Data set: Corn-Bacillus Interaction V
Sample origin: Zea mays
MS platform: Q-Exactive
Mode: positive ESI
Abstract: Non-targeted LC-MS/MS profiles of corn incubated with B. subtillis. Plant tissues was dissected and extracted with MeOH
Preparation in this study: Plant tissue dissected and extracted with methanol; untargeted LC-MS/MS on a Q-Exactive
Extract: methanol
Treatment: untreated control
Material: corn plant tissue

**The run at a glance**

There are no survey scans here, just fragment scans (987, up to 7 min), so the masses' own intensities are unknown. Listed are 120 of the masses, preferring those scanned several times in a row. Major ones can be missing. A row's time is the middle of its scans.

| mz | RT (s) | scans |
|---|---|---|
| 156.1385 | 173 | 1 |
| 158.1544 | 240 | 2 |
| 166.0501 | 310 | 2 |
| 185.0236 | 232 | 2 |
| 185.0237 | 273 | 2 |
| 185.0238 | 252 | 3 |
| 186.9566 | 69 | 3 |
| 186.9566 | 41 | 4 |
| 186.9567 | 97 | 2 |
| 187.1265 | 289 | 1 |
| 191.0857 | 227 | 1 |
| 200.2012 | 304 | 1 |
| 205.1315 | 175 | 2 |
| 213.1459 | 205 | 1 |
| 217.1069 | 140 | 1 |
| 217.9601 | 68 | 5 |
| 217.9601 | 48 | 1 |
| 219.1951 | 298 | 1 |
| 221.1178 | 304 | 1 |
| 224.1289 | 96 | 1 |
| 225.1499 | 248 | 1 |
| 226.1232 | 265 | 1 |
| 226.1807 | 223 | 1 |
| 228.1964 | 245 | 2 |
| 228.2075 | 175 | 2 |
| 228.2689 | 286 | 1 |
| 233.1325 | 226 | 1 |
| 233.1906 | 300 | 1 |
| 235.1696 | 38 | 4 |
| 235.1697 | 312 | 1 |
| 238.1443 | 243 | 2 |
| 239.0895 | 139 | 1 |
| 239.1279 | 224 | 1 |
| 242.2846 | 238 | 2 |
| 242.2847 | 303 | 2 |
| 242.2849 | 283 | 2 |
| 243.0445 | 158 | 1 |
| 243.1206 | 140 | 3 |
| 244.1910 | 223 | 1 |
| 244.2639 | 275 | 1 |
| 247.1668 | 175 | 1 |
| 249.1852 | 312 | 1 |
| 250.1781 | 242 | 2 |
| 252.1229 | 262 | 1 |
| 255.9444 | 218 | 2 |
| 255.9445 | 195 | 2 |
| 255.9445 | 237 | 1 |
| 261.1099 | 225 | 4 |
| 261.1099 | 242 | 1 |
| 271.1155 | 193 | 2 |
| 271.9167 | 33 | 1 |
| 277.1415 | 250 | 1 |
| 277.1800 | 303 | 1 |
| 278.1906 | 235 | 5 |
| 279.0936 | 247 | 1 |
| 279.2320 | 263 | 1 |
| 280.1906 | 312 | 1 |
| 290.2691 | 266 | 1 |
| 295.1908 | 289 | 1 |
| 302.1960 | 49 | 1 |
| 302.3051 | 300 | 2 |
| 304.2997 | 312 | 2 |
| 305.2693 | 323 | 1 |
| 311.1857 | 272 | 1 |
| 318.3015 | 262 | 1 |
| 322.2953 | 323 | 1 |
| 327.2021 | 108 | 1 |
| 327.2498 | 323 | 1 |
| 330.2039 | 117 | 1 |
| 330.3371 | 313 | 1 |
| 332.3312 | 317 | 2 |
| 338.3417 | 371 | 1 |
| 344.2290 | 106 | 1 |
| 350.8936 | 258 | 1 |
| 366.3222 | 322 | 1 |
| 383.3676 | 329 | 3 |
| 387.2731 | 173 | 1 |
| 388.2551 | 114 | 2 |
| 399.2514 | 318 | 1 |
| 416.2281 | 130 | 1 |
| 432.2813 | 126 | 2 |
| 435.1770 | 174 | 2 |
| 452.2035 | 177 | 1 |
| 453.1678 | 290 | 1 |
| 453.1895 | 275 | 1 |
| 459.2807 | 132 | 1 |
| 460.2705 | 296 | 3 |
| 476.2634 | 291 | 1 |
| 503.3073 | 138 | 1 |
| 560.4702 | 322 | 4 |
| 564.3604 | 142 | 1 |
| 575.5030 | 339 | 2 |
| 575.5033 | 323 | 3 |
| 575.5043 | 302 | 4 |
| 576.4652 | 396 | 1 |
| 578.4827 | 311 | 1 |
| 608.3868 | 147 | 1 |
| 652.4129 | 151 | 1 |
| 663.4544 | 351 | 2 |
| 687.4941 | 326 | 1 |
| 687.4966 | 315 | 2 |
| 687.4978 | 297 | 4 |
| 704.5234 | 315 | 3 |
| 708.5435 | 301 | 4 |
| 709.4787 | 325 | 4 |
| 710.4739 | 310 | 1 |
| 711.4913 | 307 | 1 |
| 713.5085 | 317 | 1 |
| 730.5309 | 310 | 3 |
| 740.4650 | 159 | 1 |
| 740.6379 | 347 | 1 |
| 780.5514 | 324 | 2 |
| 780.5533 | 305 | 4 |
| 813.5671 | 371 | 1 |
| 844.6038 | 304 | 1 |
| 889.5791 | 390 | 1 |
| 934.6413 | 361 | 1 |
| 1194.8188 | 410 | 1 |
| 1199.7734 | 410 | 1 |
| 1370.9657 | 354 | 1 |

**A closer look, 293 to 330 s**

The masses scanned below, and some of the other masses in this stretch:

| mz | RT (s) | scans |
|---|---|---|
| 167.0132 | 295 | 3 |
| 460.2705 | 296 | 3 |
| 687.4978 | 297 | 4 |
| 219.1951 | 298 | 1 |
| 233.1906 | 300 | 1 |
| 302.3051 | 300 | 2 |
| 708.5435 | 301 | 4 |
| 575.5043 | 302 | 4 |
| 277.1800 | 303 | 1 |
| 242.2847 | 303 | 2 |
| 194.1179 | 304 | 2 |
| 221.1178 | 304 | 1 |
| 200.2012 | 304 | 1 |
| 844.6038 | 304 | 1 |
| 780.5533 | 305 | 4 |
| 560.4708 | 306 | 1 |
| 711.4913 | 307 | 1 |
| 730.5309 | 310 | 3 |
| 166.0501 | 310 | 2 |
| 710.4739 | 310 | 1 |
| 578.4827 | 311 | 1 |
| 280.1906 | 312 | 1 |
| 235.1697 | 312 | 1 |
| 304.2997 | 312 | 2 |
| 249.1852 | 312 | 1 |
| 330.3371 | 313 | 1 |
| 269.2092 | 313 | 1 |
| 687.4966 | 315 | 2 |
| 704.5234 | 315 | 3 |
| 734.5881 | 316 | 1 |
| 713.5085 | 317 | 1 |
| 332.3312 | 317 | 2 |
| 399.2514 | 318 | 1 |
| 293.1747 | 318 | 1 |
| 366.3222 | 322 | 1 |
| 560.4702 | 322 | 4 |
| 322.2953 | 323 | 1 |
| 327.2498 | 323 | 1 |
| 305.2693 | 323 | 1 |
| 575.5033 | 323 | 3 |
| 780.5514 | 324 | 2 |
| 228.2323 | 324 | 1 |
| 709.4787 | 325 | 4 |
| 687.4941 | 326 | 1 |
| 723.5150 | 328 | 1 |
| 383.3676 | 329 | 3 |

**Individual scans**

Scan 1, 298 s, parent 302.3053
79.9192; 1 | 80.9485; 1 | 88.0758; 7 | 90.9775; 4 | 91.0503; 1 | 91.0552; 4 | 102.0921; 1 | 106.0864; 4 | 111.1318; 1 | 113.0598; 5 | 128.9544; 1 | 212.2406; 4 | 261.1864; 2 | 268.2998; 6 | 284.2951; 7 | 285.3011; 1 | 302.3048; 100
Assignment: The ion is C18H40NO2+. This scan alone may not settle the call.

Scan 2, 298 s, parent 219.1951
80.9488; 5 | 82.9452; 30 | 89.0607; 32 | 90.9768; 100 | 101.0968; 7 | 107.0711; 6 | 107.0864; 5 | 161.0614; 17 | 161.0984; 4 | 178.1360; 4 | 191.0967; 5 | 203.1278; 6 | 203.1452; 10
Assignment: The ion is C12H27O3+. This scan alone may not settle the call. Much of the strong signal is not assigned to this ion.

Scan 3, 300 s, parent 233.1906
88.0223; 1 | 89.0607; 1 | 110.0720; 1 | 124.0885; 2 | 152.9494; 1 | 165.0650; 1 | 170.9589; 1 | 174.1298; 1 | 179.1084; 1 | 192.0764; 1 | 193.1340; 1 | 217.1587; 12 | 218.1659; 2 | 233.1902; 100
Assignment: Tentative composition C16H25O+.
Annotated peaks: 217.1587: C15H21O+; 218.1659: C15H22O+•; 233.1902: precursor
Possible structures for C16H24O [M+H]+ (probability): 17% 1-(3,5-ditert-butylphenyl)ethanone, CC(=O)c1cc(C(C)(C)C)cc(C(C)(C)C)c1; 83% not listed

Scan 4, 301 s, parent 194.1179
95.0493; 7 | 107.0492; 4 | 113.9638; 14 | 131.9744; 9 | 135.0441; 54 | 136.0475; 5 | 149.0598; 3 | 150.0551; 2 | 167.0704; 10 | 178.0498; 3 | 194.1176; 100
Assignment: Tentative composition C11H16NO2+.
Annotated peaks: 95.0493: C6H7O+; 107.0492: C7H7O+; 135.0441: C8H7O2+; 149.0598: C9H9O2+; 150.0551: C8H8NO2+; 194.1176: precursor

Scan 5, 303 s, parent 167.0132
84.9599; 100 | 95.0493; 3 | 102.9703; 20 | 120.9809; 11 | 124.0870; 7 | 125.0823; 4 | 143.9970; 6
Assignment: Reads as inorganic or metal-containing ion.

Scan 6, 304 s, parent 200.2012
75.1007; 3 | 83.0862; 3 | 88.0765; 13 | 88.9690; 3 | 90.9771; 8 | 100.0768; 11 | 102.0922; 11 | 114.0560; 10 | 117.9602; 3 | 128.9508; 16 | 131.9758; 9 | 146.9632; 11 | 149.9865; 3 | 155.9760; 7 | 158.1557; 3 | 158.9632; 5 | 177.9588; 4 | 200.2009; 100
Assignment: Likely formula C12H25NO ([M+H]+, ion C12H26NO+).

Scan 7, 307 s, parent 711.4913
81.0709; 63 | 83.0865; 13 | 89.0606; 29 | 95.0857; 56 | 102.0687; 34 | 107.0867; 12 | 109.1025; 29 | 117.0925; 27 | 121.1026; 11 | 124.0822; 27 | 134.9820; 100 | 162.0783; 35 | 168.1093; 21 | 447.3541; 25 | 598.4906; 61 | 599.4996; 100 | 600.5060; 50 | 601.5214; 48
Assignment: Likely formula C38H73O8P ([M+Na]+, ion C38H73NaO8P+). Likely class: Glycerophospholipids.
Annotated peaks: 81.0709: C6H9+; 83.0865: C6H11+; 95.0857: C7H11+; 134.9820: CH5NaO4P+; 599.4996: C37H68NaO4+
Possible structures for C38H73O8P [M+Na]+ (probability): 20% CCCCCCCCC=CCCCCCCCC(=O)OC(COC(=O)CCCCCCCCCCCCCCC)COP(=O)(O)OC; 7% CCCCCCCCCC=CCCCCCCCC(=O)OC(COC(=O)CCCCCCCCCCCCCC)COP(=O)(O)OC; 73% not listed

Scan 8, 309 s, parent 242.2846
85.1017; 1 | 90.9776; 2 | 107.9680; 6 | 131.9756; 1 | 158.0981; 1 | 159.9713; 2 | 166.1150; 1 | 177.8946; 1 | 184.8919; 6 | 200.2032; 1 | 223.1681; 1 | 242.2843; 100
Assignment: Tentative composition C16H36N+. This scan alone may not settle the call.

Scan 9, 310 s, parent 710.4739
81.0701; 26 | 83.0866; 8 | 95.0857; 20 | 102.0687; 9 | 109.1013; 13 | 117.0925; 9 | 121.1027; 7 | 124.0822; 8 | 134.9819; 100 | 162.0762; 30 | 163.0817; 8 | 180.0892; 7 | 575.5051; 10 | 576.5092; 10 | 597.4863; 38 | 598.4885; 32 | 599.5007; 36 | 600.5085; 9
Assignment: Not annotated.

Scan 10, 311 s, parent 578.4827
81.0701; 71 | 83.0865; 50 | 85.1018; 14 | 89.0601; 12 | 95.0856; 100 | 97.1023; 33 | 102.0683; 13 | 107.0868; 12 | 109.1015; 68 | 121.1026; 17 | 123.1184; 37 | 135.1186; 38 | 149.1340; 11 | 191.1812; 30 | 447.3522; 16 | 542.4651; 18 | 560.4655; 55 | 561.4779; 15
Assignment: Unknown.

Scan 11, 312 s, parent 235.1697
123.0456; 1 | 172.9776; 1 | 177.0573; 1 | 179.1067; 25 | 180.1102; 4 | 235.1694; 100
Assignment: The ion is C15H23O2+. This scan alone may not settle the call.
Annotated peaks: 179.1067: C11H15O2+; 235.1694: precursor

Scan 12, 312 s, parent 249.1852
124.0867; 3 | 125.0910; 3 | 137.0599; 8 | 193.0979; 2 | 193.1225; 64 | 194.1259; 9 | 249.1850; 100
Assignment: Likely 3',5'-Bis(tert-butyl)-4'-hydroxyacetophenone, CC(=O)c1cc(C(C)(C)C)c(O)c(C(C)(C)C)c1 (C16H24O2, [M+H]+).
Annotated peaks: 137.0599: C8H9O2+; 193.1225: C12H17O2+ from *c1cc(C(C)=O)cc(C(C)(C)C)c1O; 249.1850: precursor
Possible structures for C16H24O2 [M+H]+ (probability): 86% 3',5'-Bis(tert-butyl)-4'-hydroxyacetophenone, CC(=O)c1cc(C(C)(C)C)c(O)c(C(C)(C)C)c1; 4% 1-(3,5-dibutyl-4-hydroxyphenyl)ethanone, CCCCc1cc(C(C)=O)cc(CCCC)c1O; 10% not listed

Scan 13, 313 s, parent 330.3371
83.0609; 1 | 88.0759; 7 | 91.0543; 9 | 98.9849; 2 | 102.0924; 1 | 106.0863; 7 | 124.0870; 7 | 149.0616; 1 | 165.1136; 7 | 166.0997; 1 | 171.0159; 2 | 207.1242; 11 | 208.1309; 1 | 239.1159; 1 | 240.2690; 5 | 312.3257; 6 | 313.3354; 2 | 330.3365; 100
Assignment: The ion is C20H44NO2+. This scan alone may not settle the call.

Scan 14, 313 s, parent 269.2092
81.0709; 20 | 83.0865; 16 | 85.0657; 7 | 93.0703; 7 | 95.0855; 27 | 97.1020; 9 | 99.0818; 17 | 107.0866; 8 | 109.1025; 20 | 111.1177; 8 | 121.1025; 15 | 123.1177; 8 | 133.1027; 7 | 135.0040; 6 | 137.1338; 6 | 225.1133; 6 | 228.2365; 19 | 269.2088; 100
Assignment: No annotation.

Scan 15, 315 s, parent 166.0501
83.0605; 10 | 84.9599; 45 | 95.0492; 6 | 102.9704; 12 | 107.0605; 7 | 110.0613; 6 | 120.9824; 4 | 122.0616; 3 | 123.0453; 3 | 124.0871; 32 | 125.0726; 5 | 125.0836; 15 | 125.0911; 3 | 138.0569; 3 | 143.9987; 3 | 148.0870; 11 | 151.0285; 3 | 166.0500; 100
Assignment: The ion is C8H8NO3+. This scan alone may not settle the call.

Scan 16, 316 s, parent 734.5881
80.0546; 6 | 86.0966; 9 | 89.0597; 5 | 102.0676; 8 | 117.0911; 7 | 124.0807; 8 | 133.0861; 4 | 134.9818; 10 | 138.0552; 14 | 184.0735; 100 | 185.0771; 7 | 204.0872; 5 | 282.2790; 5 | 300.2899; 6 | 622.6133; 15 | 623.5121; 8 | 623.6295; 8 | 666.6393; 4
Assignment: No confident match or formula.

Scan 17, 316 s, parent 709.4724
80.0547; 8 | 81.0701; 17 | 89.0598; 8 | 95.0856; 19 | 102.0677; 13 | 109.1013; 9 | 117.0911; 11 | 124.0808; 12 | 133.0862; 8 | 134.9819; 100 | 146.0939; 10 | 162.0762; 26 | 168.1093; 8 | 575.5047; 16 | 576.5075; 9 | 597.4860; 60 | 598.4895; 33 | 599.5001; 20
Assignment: No annotation.

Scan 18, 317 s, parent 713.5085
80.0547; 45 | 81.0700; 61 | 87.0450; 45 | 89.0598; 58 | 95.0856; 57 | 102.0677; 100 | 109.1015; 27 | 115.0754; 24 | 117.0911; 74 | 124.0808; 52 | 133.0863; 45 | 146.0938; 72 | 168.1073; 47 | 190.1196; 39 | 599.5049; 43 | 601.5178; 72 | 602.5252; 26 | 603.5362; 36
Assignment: No annotation.

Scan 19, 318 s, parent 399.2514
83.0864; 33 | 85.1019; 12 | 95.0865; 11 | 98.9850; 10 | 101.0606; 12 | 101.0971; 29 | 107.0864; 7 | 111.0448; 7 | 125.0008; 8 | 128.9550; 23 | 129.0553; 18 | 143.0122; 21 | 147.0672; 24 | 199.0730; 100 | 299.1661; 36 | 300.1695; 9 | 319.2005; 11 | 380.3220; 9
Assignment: Likely Tri(butoxyethyl)phosphate, CCCCOCCOP(=O)(OCCOCCCC)OCCOCCCC (C18H39O7P, [M+H]+). Likely class: Organic phosphoric acids and derivatives.
Annotated peaks: 83.0864: C6H11+; 85.1019: C6H13+; 95.0865: C7H11+; 98.9850: H4O4P+; 101.0606: C5H9O2+; 101.0971: C6H13O+ from *CCOCCCC; 107.0864: C8H11+; 111.0448: C6H7O2+; 125.0008: C2H6O4P+; 129.0553: C6H9O3+; 199.0730: C6H16O5P+
Possible structures for C18H39O7P [M+H]+ (probability): 89% Tri(butoxyethyl)phosphate, CCCCOCCOP(=O)(OCCOCCCC)OCCOCCCC; 11% not listed

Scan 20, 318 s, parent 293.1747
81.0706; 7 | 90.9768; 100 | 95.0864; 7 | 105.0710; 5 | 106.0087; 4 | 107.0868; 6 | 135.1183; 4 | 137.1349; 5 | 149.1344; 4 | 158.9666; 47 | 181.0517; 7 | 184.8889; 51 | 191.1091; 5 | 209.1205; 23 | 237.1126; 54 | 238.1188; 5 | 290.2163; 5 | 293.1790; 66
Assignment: Precursor loses C4H8 to 237.1126.

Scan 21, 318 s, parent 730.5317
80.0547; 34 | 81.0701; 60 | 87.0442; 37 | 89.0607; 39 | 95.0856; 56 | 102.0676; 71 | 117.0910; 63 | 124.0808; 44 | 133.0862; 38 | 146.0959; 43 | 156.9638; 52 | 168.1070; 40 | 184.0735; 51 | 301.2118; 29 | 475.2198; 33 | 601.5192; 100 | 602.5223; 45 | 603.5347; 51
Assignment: Unknown.

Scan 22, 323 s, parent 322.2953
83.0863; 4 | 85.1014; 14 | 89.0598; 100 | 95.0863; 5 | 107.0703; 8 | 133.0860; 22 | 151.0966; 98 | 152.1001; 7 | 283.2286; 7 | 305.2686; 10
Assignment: [M+NH4]+ of C17H36O4; a weak lead is 2-[2-(2-undecoxyethoxy)ethoxy]ethanol, CCCCCCCCCCCOCCOCCOCCO or something close to it.
Annotated peaks: 85.1014: C6H13+; 95.0863: C7H11+; 107.0703: C4H11O3+; 151.0966: C6H15O4+; 305.2686: C17H37O4+

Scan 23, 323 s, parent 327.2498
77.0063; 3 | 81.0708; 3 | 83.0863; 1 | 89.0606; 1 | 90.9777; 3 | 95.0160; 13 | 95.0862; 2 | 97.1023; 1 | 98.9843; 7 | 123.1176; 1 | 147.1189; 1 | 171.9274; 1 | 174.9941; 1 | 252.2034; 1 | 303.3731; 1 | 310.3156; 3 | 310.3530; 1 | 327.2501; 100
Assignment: Appears at about the same time as scan 22, and together they fit one molecule, C17H36O4, as [M+NH4]+ there and [M+Na]+ here. That would make the ion C17H36NaO4+.

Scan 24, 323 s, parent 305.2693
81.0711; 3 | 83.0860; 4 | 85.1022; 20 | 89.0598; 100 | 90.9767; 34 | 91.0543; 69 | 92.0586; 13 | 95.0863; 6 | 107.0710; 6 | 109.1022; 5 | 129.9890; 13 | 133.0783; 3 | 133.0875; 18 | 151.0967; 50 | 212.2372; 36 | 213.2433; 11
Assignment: Comes out with scan 22, and the two masses fit one molecule, C17H36O4, as [M+NH4]+ there and [M+H]+ here. Likely 2-[2-(2-undecoxyethoxy)ethoxy]ethanol, CCCCCCCCCCCOCCOCCOCCO or a close isomer (C17H36O4, [M+H]+). Likely class: Organooxygen compounds.
Annotated peaks: 85.1022: C6H13+; 91.0543: C7H7+; 95.0863: C7H11+; 107.0710: C4H11O3+; 151.0967: C6H15O4+

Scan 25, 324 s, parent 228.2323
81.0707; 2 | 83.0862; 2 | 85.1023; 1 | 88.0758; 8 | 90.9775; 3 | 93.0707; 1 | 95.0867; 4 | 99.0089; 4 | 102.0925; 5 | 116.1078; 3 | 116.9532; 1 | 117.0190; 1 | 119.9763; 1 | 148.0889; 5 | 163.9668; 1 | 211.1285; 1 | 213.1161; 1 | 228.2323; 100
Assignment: Likely formula C14H29NO ([M+H]+, ion C14H30NO+).

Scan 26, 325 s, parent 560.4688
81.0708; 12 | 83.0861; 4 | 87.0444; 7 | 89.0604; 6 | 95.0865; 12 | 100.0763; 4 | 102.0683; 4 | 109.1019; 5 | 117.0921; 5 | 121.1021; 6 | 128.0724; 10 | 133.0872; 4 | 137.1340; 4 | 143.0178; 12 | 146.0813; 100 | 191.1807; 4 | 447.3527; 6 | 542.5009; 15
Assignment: Tentative composition C32H66NO4S+. This scan alone may not settle the call.
Annotated peaks: 81.0708: C6H9+; 87.0444: C4H7O2+; 95.0865: C7H11+; 109.1019: C8H13+; 121.1021: C9H13+; 447.3527: C25H51O4S+

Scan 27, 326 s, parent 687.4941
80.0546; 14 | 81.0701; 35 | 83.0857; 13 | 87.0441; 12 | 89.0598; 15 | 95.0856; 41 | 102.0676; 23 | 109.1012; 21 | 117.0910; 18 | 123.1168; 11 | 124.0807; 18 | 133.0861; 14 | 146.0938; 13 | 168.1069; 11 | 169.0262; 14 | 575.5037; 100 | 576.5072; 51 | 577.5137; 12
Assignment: Likely formula C38H71O8P ([M+H]+, ion C38H72O8P+). Likely class: Glycerophospholipids.
Annotated peaks: 81.0701: C6H9+; 83.0857: C6H11+; 87.0441: C4H7O2+; 95.0856: C7H11+; 109.1012: C8H13+; 117.0910: C6H13O2+; 123.1168: C9H15+; 169.0262: C4H10O5P+; 575.5037: C37H67O4+
Possible structures for C38H71O8P [M+H]+ (probability): 21% CCCCCC=CCC=CCCCCCCCC(=O)OC(COC(=O)CCCCCCCCCCCCCCC)COP(=O)(O)OC; 5% CCCCCCCC=CCCCCCCCC(=O)OCC(COP(=O)(O)OC)OC(=O)CCCCCCCC=CCCCCCCC; 74% not listed

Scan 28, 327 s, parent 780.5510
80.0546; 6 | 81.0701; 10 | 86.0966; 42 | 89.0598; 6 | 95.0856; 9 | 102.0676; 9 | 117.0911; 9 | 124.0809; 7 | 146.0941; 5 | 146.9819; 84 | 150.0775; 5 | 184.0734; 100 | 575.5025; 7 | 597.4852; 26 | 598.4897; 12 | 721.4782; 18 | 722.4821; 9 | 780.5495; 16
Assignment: Tentative composition C42H80NNaO8P+.
Annotated peaks: 81.0701: C6H9+; 86.0966: C5H12N+; 95.0856: C7H11+; 117.0911: C6H13O2+; 146.0941: C8H13NNa+; 146.9819: C2H5NaO4P+; 721.4782: C39H71NaO8P+; 780.5495: precursor

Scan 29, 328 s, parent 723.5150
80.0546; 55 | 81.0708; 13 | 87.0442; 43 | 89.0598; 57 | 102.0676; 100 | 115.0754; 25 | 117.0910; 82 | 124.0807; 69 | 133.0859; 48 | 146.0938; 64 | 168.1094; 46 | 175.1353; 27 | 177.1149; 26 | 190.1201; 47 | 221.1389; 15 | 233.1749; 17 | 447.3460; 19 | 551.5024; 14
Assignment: No confident match or formula.

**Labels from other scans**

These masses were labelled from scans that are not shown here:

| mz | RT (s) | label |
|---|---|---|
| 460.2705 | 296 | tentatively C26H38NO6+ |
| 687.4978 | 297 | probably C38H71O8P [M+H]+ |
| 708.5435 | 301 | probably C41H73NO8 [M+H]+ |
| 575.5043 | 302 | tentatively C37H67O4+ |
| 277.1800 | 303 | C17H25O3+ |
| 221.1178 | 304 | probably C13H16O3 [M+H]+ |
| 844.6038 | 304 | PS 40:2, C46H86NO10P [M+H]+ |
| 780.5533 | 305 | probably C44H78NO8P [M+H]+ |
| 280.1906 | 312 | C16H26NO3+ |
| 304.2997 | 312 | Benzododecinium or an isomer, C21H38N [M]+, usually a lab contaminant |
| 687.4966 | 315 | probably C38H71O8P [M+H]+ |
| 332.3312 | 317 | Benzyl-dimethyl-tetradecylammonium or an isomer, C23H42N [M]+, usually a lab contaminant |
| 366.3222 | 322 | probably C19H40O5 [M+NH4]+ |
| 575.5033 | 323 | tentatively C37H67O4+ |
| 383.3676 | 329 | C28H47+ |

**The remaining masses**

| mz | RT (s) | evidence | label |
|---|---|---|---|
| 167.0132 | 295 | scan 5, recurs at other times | probably an inorganic or metal-containing ion (perhaps background, or a peak's tail) |
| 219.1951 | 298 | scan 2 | probably C12H27O3+ (the spectrum may be mixed) |
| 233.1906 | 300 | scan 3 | tentatively C16H25O+ |
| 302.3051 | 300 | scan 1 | probably C18H40NO2+ |
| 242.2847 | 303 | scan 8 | tentatively C16H36N+ |
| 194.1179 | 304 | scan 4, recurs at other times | tentatively C11H16NO2+ (perhaps background, or a peak's tail) |
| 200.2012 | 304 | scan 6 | probably C12H25NO [M+H]+ |
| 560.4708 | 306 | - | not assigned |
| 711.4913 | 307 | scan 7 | probably C38H73O8P [M+Na]+ |
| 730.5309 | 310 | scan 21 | not assigned |
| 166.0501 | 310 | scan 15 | probably C8H8NO3+ |
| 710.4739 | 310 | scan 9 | not assigned |
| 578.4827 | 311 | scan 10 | not assigned |
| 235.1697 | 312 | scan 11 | probably C15H23O2+ |
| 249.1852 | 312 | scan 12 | likely 3',5'-Bis(tert-butyl)-4'-hydroxyacetophenone, C16H24O2 [M+H]+, usually a lab contaminant |
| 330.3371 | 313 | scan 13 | probably C20H44NO2+ |
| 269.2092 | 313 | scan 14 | not assigned |
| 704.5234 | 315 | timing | probably [M+NH4]+ of the molecule that gives 687.4966 (C38H71O8P) |
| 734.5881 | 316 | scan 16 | not assigned |
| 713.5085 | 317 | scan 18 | not assigned |
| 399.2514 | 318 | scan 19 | likely Tri(butoxyethyl)phosphate, C18H39O7P [M+H]+, usually a lab contaminant |
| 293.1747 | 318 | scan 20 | not assigned |
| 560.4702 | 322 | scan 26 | tentatively C32H66NO4S+ |
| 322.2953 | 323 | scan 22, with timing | probably [M+NH4]+ of the molecule that gives 305.2693 (likely 2-[2-(2-undecoxyethoxy)ethoxy]ethanol or an isomer), usually a lab contaminant |
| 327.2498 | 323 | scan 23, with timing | probably [M+Na]+ of the molecule that gives 305.2693 (likely 2-[2-(2-undecoxyethoxy)ethoxy]ethanol or an isomer), usually a lab contaminant |
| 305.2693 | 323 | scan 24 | likely 2-[2-(2-undecoxyethoxy)ethoxy]ethanol or an isomer, C17H36O4 [M+H]+, usually a lab contaminant |
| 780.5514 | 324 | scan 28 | tentatively C42H80NNaO8P+ |
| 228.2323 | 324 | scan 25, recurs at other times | probably C14H29NO [M+H]+ (perhaps background, or a peak's tail) |
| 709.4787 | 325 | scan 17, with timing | probably [M+Na]+ of the molecule that gives 687.4941 (C38H71O8P) |
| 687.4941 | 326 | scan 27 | probably C38H71O8P [M+H]+ |
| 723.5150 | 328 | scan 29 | not assigned |

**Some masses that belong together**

- At 315 s, 2 masses probably come from one molecule, C38H71O8P: 687.4966 [M+H]+ and 704.5234 [M+NH4]+.
- At 323 s, 3 masses probably come from one molecule, likely 2-[2-(2-undecoxyethoxy)ethoxy]ethanol or an isomer (C17H36O4), usually a lab contaminant: 305.2693 [M+H]+, 327.2498 [M+Na]+ and 322.2953 [M+NH4]+.
- At 326 s, 2 masses probably come from one molecule, C38H71O8P: 687.4941 [M+H]+ and 709.4787 [M+Na]+.